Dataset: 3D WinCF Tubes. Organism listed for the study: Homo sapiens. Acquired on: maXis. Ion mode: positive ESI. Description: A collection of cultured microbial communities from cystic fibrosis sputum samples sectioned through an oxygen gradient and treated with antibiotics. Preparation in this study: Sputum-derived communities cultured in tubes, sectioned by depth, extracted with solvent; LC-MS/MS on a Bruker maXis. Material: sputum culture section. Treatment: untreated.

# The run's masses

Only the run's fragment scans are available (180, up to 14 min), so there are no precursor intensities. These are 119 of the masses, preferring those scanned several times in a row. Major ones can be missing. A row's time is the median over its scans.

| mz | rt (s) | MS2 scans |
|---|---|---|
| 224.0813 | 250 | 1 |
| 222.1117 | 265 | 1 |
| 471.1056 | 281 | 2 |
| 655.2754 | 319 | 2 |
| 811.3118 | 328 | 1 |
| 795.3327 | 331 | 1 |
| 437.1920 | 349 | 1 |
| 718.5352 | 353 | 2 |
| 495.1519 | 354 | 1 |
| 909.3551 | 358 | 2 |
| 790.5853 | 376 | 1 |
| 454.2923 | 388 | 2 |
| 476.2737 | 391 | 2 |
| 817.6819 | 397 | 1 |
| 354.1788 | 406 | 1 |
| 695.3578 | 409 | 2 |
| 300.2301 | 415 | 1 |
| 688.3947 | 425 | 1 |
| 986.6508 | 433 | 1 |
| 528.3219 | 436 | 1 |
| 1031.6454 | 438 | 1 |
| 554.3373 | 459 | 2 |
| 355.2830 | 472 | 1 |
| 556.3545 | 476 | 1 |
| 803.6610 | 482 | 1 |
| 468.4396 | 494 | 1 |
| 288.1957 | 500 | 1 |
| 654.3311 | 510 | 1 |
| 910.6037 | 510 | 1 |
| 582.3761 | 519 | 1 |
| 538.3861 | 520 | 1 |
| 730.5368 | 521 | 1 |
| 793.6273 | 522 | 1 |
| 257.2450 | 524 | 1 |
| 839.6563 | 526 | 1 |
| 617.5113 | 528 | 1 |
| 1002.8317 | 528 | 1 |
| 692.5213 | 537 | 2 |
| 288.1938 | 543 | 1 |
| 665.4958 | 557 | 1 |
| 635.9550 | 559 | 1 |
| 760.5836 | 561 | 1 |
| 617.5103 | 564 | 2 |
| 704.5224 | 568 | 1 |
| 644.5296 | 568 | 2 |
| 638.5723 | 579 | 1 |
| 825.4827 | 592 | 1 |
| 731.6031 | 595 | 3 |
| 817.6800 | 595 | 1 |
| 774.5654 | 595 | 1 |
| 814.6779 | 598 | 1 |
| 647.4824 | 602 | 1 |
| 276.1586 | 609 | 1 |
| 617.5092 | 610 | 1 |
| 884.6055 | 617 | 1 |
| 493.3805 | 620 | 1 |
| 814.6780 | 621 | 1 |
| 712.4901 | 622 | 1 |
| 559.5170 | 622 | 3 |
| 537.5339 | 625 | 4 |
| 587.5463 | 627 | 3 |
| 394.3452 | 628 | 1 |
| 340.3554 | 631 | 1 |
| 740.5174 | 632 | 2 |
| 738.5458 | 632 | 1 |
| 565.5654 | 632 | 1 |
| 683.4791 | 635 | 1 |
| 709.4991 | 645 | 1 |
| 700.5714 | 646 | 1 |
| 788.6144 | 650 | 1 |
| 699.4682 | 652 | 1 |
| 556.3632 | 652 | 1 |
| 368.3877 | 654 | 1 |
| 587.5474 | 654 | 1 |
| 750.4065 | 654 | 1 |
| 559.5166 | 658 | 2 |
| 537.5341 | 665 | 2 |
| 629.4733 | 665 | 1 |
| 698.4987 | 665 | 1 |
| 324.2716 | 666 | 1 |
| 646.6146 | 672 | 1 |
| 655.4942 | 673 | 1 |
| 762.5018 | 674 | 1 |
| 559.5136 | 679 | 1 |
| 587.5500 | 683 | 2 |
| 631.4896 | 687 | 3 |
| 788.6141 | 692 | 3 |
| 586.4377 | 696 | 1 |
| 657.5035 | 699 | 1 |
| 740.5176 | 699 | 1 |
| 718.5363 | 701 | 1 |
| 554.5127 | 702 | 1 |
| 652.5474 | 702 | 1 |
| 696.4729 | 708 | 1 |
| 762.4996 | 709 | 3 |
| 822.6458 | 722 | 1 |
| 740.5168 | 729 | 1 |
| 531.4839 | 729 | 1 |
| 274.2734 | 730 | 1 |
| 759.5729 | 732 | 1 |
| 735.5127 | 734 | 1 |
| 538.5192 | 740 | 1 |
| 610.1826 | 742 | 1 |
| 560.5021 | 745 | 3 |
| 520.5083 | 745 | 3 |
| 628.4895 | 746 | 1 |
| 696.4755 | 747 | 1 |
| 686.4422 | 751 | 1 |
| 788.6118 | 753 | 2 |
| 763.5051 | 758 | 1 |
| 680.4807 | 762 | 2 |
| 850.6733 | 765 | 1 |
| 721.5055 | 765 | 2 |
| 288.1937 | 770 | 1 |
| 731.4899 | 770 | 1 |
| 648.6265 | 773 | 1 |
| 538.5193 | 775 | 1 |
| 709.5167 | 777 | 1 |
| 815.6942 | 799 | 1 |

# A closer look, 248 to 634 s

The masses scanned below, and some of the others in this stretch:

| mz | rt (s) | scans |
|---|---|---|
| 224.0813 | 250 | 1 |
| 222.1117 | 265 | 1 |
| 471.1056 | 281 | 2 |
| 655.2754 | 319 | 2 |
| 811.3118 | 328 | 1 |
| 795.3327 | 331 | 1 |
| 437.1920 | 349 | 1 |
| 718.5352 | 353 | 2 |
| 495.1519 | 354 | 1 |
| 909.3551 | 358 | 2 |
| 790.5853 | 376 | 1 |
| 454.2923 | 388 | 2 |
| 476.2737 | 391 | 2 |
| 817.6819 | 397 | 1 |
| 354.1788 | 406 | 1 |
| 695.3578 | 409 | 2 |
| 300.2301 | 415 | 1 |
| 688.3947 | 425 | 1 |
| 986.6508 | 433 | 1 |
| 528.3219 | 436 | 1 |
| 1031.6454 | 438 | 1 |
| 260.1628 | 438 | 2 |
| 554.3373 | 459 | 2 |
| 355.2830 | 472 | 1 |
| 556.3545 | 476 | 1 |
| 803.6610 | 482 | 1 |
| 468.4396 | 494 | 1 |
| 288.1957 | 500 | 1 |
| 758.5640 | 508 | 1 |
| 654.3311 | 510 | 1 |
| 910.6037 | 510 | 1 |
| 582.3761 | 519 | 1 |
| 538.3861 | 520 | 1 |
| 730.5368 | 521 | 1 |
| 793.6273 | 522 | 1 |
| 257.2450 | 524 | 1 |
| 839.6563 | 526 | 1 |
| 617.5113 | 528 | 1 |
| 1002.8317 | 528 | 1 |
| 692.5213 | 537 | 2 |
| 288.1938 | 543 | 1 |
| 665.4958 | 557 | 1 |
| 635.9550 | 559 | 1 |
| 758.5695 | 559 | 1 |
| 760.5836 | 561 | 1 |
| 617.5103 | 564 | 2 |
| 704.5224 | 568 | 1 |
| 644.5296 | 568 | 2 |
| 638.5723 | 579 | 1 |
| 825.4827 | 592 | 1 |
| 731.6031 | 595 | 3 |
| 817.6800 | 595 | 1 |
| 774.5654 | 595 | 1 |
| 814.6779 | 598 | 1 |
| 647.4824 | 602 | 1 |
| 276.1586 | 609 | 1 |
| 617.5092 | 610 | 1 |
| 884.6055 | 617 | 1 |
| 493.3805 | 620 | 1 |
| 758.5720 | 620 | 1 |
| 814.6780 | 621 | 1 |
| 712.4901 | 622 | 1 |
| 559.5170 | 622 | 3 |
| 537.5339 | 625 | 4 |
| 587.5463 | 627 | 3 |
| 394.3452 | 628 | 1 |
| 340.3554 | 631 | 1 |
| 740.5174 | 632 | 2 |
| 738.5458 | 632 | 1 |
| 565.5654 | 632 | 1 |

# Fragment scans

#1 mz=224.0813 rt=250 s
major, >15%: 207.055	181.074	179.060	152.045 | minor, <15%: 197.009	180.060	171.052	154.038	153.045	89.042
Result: [M+H]+ of C13H9N3O, probably phenazine-1-carboxamide, NC(=O)c1cccc2nc3ccccc3nc12. Likely class: Diazanaphthalenes.
Ranked candidates for C13H9N3O [M+H]+:
phenazine-1-carboxamide, NC(=O)c1cccc2nc3ccccc3nc12 0.88
none of these 0.12
Annotated peaks:
179.060 = C12H7N2+ (loss of CH3NO)
181.074 = C12H9N2+ (loss of HNCO)
207.055 = C13H7N2O+ (loss of NH3)

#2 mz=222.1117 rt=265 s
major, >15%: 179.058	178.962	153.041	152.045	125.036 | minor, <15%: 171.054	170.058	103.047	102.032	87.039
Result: Candidate ion formulas, none certain: C12H16NO3+ 0.31. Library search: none.

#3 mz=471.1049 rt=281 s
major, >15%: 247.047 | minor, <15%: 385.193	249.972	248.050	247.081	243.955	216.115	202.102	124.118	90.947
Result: Tentatively phenazine-1-carboxylic acid, O=C(O)c1cccc2nc3ccccc3nc12 (C13H8N2O2, [2M+Na]+). This ion alone may not settle the call.

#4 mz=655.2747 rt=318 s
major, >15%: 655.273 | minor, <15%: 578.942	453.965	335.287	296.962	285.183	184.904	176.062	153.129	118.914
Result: Best ion formula, uncertain: C36H39N4O8+.

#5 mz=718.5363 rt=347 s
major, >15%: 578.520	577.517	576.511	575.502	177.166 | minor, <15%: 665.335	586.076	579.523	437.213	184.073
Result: Best ion formula, uncertain: C39H77NO8P+.

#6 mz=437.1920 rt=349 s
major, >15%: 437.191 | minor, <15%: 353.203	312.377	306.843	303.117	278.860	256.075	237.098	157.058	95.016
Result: Best ion formula, uncertain: C24H30NaO6+. A better scan would help confirm this.

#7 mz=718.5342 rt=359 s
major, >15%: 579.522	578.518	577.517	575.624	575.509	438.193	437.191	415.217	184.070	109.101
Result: Best ion formula, uncertain: C39H77NO8P+.

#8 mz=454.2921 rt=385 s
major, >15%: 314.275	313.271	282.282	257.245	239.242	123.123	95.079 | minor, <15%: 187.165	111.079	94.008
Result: [M+H]+ of LPE 16:0, C21H44NO7P (rule-based lipid annotation).
Annotated peaks:
111.079 = C7H11O+
257.245 = C16H33O2+
313.271 = C19H37O3+

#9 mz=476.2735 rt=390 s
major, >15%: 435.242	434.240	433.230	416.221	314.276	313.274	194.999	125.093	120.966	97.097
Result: Appears at about the same time as scan 8, and the two masses fit one molecule, C21H44NO7P, as [M+H]+ there and [M+Na]+ here. That would make the ion C21H44NNaO7P+.
Annotated peaks:
125.093 = C6H14NaO+
313.274 = C19H37O3+
433.230 = C19H39NaO7P+ (loss of C2H5N)

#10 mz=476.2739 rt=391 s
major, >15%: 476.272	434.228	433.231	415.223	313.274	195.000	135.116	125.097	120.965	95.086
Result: Appears at about the same time as scan 8, and the two masses fit one molecule, C21H44NO7P, as [M+H]+ there and [M+Na]+ here. Probably LPE 16:0, C21H44NO7P, as [M+Na]+.
Annotated peaks:
95.086 = C7H11+
135.116 = C10H15+
313.274 = C19H37O3+
415.223 = C19H37NaO6P+ (loss of C2H7NO)
433.231 = C19H39NaO7P+ (loss of C2H5N)
434.228 = C18H38NNaO7P+ (loss of C3H6)
476.272 = C21H44NNaO7P+ precursor

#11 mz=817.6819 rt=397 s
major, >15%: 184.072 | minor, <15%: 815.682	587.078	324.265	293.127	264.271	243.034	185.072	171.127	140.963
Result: A weak lead: PC O-38:2, C46H90NO7P, [M+NH4]+. A better scan would help confirm this.

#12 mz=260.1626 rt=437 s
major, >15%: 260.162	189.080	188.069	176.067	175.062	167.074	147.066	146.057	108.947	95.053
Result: Ion C16H22NO2+, likely [M+H]+ of C16H21NO2; structure open.

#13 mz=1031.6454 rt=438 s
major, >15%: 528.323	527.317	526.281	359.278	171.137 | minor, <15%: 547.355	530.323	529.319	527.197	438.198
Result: Best ion formula, uncertain: C52H96NaO18+. A better scan would help confirm this. Much of the strong signal is not assigned to this ion.

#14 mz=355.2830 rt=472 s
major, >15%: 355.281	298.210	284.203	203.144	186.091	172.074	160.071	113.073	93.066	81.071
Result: Low-mass fragments fit 81.071 C6H9+. No formula scored well. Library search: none.

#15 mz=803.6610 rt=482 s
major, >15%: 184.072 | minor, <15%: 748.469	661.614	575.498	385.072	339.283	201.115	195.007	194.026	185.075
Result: Best ion formula, uncertain: C45H92N2O7P+.

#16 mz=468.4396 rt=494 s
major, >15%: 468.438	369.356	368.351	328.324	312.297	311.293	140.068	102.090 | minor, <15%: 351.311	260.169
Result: Best ion formula, uncertain: C29H58NO3+.
Annotated peaks:
102.090 = C5H12NO+
311.293 = C20H39O2+
368.351 = C23H46NO2+
468.438 = C29H58NO3+ precursor

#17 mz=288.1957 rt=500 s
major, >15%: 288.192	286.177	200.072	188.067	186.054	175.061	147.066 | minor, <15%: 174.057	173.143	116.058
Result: No formula scored well. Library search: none.

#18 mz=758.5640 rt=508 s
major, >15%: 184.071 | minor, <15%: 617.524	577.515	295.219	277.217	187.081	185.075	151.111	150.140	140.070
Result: Ion C42H81NO8P+, likely [M+H]+ of C42H80NO8P; structure open. Likely class: Glycerophospholipids.
Annotated peaks:
140.070 = C7H10NO2+
151.111 = C10H15O+
277.217 = C18H29O2+
577.515 = C37H69O4+
617.524 = C36H74O5P+

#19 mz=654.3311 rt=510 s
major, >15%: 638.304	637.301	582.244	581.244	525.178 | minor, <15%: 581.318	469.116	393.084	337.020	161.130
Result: Best ion formula, uncertain: C33H54NO8P2+. This spectrum alone may not be enough to confirm it.
Ranked candidates for C33H50O8P2 [M+NH4]+:
CC(C)(C)c1ccc(OP2(=O)OCC3(CO2)COP(=O)(Oc2ccc(C(C)(C)C)cc2C(C)(C)C)OC3)c(C(C)(C)C)c1 0.34
none of these 0.66
Annotated peaks:
393.084 = C15H23O8P2+
469.116 = C21H27O8P2+
525.178 = C25H35O8P2+
581.244 = C29H43O8P2+ (loss of C4H11N)
637.301 = C33H51O8P2+ (loss of NH3)

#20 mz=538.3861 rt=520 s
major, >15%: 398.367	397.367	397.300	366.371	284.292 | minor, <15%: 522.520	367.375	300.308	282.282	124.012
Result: Lipid: LPE 22:0 (C27H56NO7P, [M+H]+).
Annotated peaks:
284.292 = C18H38NO+
366.371 = C24H48NO+
397.367 = C25H49O3+

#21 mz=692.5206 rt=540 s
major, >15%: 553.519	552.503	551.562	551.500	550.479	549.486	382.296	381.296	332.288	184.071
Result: The ion is C37H75NO8P+. Likely class: Glycerophospholipids.
Annotated peaks:
381.296 = C23H41O4+
382.296 = C22H40NO4+
549.486 = C35H65O4+
550.479 = C34H64NO4+
551.500 = C35H67O4+
553.519 = C35H69O4+

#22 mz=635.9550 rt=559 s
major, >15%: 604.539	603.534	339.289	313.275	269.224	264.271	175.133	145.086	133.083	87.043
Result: Low-mass fragments fit 87.043 C4H7O2+. No formula scored well. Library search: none.

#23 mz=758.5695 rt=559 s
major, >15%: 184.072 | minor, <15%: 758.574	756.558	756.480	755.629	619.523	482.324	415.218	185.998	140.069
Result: Lipid: PC 34:2 (C42H80NO8P, [M+H]+).
Annotated peaks:
140.069 = C7H10NO2+
482.324 = C23H49NO7P+
758.574 = C42H81NO8P+ precursor

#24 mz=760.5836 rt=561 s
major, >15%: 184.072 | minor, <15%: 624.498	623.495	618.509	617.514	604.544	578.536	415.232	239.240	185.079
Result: Level 3: PC 34:1 | C42H82NO8P | [M+H]+.
Annotated peaks:
185.079 = C9H13O4+
617.514 = C39H69O5+
623.495 = C34H72O7P+

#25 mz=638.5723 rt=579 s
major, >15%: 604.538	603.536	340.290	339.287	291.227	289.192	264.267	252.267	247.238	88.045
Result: Best ion formula, uncertain: C39H76NO5+.

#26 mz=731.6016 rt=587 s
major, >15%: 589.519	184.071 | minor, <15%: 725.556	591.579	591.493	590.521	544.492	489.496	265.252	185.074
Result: SM 36:1;O2, C41H83N2O6P, [M+H]+; sphingomyelin by its class-specific fragments.
Annotated peaks:
265.252 = C18H33O+
591.579 = C38H75N2O2+

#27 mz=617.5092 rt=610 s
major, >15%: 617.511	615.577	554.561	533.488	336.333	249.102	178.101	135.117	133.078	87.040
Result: Low-mass fragments fit 135.117 C10H15+. No formula scored well. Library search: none.

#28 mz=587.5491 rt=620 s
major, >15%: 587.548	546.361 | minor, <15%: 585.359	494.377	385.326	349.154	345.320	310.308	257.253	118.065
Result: The ion is C36H72N2NaO2+. This ion alone may not settle the call.

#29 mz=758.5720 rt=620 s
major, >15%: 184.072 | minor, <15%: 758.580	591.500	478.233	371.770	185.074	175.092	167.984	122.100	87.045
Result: phosphatidylcholine; PC 34:2; C42H80NO8P; [M+H]+.
Annotated peaks:
87.045 = C4H7O2+

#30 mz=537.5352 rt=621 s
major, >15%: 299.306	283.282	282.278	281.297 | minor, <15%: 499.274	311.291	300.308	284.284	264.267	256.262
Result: Best ion formula, uncertain: C34H69N2O2+.
Ranked candidates for C34H68N2O2 [M+H]+:
N-[2-(hexadecanoylamino)ethyl]hexadecanamide, CCCCCCCCCCCCCCCC(=O)NCCNC(=O)CCCCCCCCCCCCCCC 0.29
2-hexyl-N-[2-(2-hexyldecanoylamino)ethyl]decanamide, CCCCCCCCC(CCCCCC)C(=O)NCCNC(=O)C(CCCCCC)CCCCCCCC 0.05
none of these 0.66
Annotated peaks:
256.262 = C16H34NO+
264.267 = C18H34N+
282.278 = C18H36NO+
299.306 = C18H39N2O+
311.291 = C20H39O2+

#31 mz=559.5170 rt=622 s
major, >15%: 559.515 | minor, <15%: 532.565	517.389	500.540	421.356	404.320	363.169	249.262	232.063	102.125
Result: Best ion formula, uncertain: C34H68N2NaO2+. This ion alone may not settle the call.

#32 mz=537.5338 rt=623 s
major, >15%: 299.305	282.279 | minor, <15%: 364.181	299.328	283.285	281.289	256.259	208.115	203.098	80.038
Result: Ion C34H69N2O2+, likely [M+H]+ of C34H68N2O2; structure open. Likely class: Fatty Acyls.
Ranked candidates for C34H68N2O2 [M+H]+:
N-[2-(hexadecanoylamino)ethyl]hexadecanamide, CCCCCCCCCCCCCCCC(=O)NCCNC(=O)CCCCCCCCCCCCCCC 0.38
2-hexyl-N-[2-(2-hexyldecanoylamino)ethyl]decanamide, CCCCCCCCC(CCCCCC)C(=O)NCCNC(=O)C(CCCCCC)CCCCCCCC 0.04
none of these 0.58
Annotated peaks:
282.279 = C18H36NO+
299.305 = C18H39N2O+
299.328 = C20H43O+

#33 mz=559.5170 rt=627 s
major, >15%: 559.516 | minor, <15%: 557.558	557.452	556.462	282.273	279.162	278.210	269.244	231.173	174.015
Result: Comes out with scan 32, and the two masses fit one molecule, C34H68N2O2, as [M+H]+ there and [M+Na]+ here. That would make the ion C34H68N2NaO2+.

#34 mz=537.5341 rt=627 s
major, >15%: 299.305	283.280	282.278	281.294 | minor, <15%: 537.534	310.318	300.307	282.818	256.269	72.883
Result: [M+H]+ of C34H68N2O2; a weak lead is N-[2-(hexadecanoylamino)ethyl]hexadecanamide, CCCCCCCCCCCCCCCC(=O)NCCNC(=O)CCCCCCCCCCCCCCC or something close to it. A better scan would help confirm this.
Ranked candidates for C34H68N2O2 [M+H]+:
N-[2-(hexadecanoylamino)ethyl]hexadecanamide, CCCCCCCCCCCCCCCC(=O)NCCNC(=O)CCCCCCCCCCCCCCC 0.32
none of these 0.68
Annotated peaks:
281.294 = C18H37N2+
282.278 = C18H36NO+
299.305 = C18H39N2O+
537.534 = C34H69N2O2+ precursor

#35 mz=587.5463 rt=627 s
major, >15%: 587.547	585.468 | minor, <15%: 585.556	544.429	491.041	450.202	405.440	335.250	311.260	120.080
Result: Best ion formula, uncertain: C36H72N2NaO2+. This ion alone may not settle the call.

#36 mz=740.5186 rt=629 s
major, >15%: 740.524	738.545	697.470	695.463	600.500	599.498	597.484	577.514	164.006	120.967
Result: Best ion formula, uncertain: C39H76NNaO8P+. Likely class: Glycerophospholipids.
Annotated peaks:
120.967 = C2H2O4P+
599.498 = C37H68NaO4+
600.500 = C38H66NO4+
695.463 = C37H69NaO8P+ (loss of C2H7N)
697.470 = C37H71NaO8P+ (loss of C2H5N)
740.524 = C39H76NNaO8P+ precursor

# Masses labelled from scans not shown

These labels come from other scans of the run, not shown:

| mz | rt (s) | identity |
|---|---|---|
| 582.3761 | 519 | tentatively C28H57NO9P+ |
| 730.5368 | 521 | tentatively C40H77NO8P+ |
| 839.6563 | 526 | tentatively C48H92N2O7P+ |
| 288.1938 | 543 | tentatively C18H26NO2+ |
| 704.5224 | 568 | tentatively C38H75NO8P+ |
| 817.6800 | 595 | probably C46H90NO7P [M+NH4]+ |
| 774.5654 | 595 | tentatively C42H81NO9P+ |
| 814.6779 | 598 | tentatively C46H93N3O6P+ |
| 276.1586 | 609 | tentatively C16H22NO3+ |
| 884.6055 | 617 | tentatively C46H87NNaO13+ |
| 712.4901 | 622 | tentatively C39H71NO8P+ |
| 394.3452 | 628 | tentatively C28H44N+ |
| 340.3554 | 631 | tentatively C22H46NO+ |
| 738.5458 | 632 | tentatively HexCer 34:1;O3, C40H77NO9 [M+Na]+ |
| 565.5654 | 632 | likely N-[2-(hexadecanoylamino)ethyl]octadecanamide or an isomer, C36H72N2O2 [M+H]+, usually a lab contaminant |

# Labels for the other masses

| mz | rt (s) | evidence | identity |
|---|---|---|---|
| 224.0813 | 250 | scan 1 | likely phenazine-1-carboxamide, C13H9N3O [M+H]+ |
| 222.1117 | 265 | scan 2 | no label |
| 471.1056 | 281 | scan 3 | tentatively phenazine-1-carboxylic acid, C13H8N2O2 [2M+Na]+ |
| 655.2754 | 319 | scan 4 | tentatively C36H39N4O8+ |
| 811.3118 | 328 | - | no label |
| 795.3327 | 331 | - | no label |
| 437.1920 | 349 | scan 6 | tentatively C24H30NaO6+ |
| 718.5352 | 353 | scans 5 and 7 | tentatively C39H77NO8P+ |
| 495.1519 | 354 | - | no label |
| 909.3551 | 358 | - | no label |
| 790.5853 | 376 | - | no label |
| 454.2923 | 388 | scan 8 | LPE 16:0, C21H44NO7P [M+H]+ |
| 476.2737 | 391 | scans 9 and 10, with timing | probably [M+Na]+ of the molecule that gives 454.2923 (LPE 16:0) |
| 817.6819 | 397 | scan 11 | tentatively PC O-38:2, C46H90NO7P [M+NH4]+ |
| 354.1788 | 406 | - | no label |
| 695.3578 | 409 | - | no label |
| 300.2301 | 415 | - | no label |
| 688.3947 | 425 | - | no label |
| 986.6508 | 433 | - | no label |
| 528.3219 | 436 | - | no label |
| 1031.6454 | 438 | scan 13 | tentatively C52H96NaO18+ (the spectrum may be mixed) |
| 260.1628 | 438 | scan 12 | probably C16H21NO2 [M+H]+ |
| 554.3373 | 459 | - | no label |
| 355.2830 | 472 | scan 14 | no label |
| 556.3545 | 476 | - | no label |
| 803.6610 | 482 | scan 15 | tentatively C45H92N2O7P+ |
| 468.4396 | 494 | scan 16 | tentatively C29H58NO3+ |
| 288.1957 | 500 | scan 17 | no label |
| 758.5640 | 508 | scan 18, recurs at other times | probably C42H80NO8P [M+H]+ (perhaps background, or a peak's tail) |
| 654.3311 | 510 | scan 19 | tentatively C33H54NO8P2+ |
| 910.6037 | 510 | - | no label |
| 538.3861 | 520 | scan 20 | LPE 22:0, C27H56NO7P [M+H]+ |
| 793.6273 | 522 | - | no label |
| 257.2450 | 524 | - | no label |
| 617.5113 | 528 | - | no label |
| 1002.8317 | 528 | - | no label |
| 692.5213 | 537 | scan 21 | C37H75NO8P+ |
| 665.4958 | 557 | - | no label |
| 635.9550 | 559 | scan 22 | no label |
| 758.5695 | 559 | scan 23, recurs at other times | PC 34:2, C42H80NO8P [M+H]+ (perhaps background, or a peak's tail) |
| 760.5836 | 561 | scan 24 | PC 34:1, C42H82NO8P [M+H]+ |
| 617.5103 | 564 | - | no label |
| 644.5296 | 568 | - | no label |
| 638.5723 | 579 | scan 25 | tentatively C39H76NO5+ |
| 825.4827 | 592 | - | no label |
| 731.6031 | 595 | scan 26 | SM 36:1;O2, C41H83N2O6P [M+H]+ |
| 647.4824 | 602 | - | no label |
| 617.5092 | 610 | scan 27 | no label |
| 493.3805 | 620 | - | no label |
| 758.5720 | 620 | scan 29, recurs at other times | PC 34:2, C42H80NO8P [M+H]+ (perhaps background, or a peak's tail) |
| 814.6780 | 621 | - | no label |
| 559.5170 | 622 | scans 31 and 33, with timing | probably [M+Na]+ of the molecule that gives 537.5339 (tentatively N-[2-(hexadecanoylamino)ethyl]hexadecanamide or an isomer), usually a lab contaminant |
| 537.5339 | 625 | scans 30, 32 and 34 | tentatively N-[2-(hexadecanoylamino)ethyl]hexadecanamide or an isomer, C34H68N2O2 [M+H]+, usually a lab contaminant |
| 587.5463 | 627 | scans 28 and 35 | probably C36H72N2NaO2+ |
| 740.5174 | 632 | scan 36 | tentatively C39H76NNaO8P+ |

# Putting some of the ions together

- At 388 s, 2 masses probably come from one molecule, LPE 16:0 (C21H44NO7P): 454.2923 [M+H]+ and 476.2737 [M+Na]+.
- At 625 s, 2 masses probably come from one molecule, tentatively N-[2-(hexadecanoylamino)ethyl]hexadecanamide or an isomer (C34H68N2O2), usually a lab contaminant: 537.5339 [M+H]+ and 559.5170 [M+Na]+.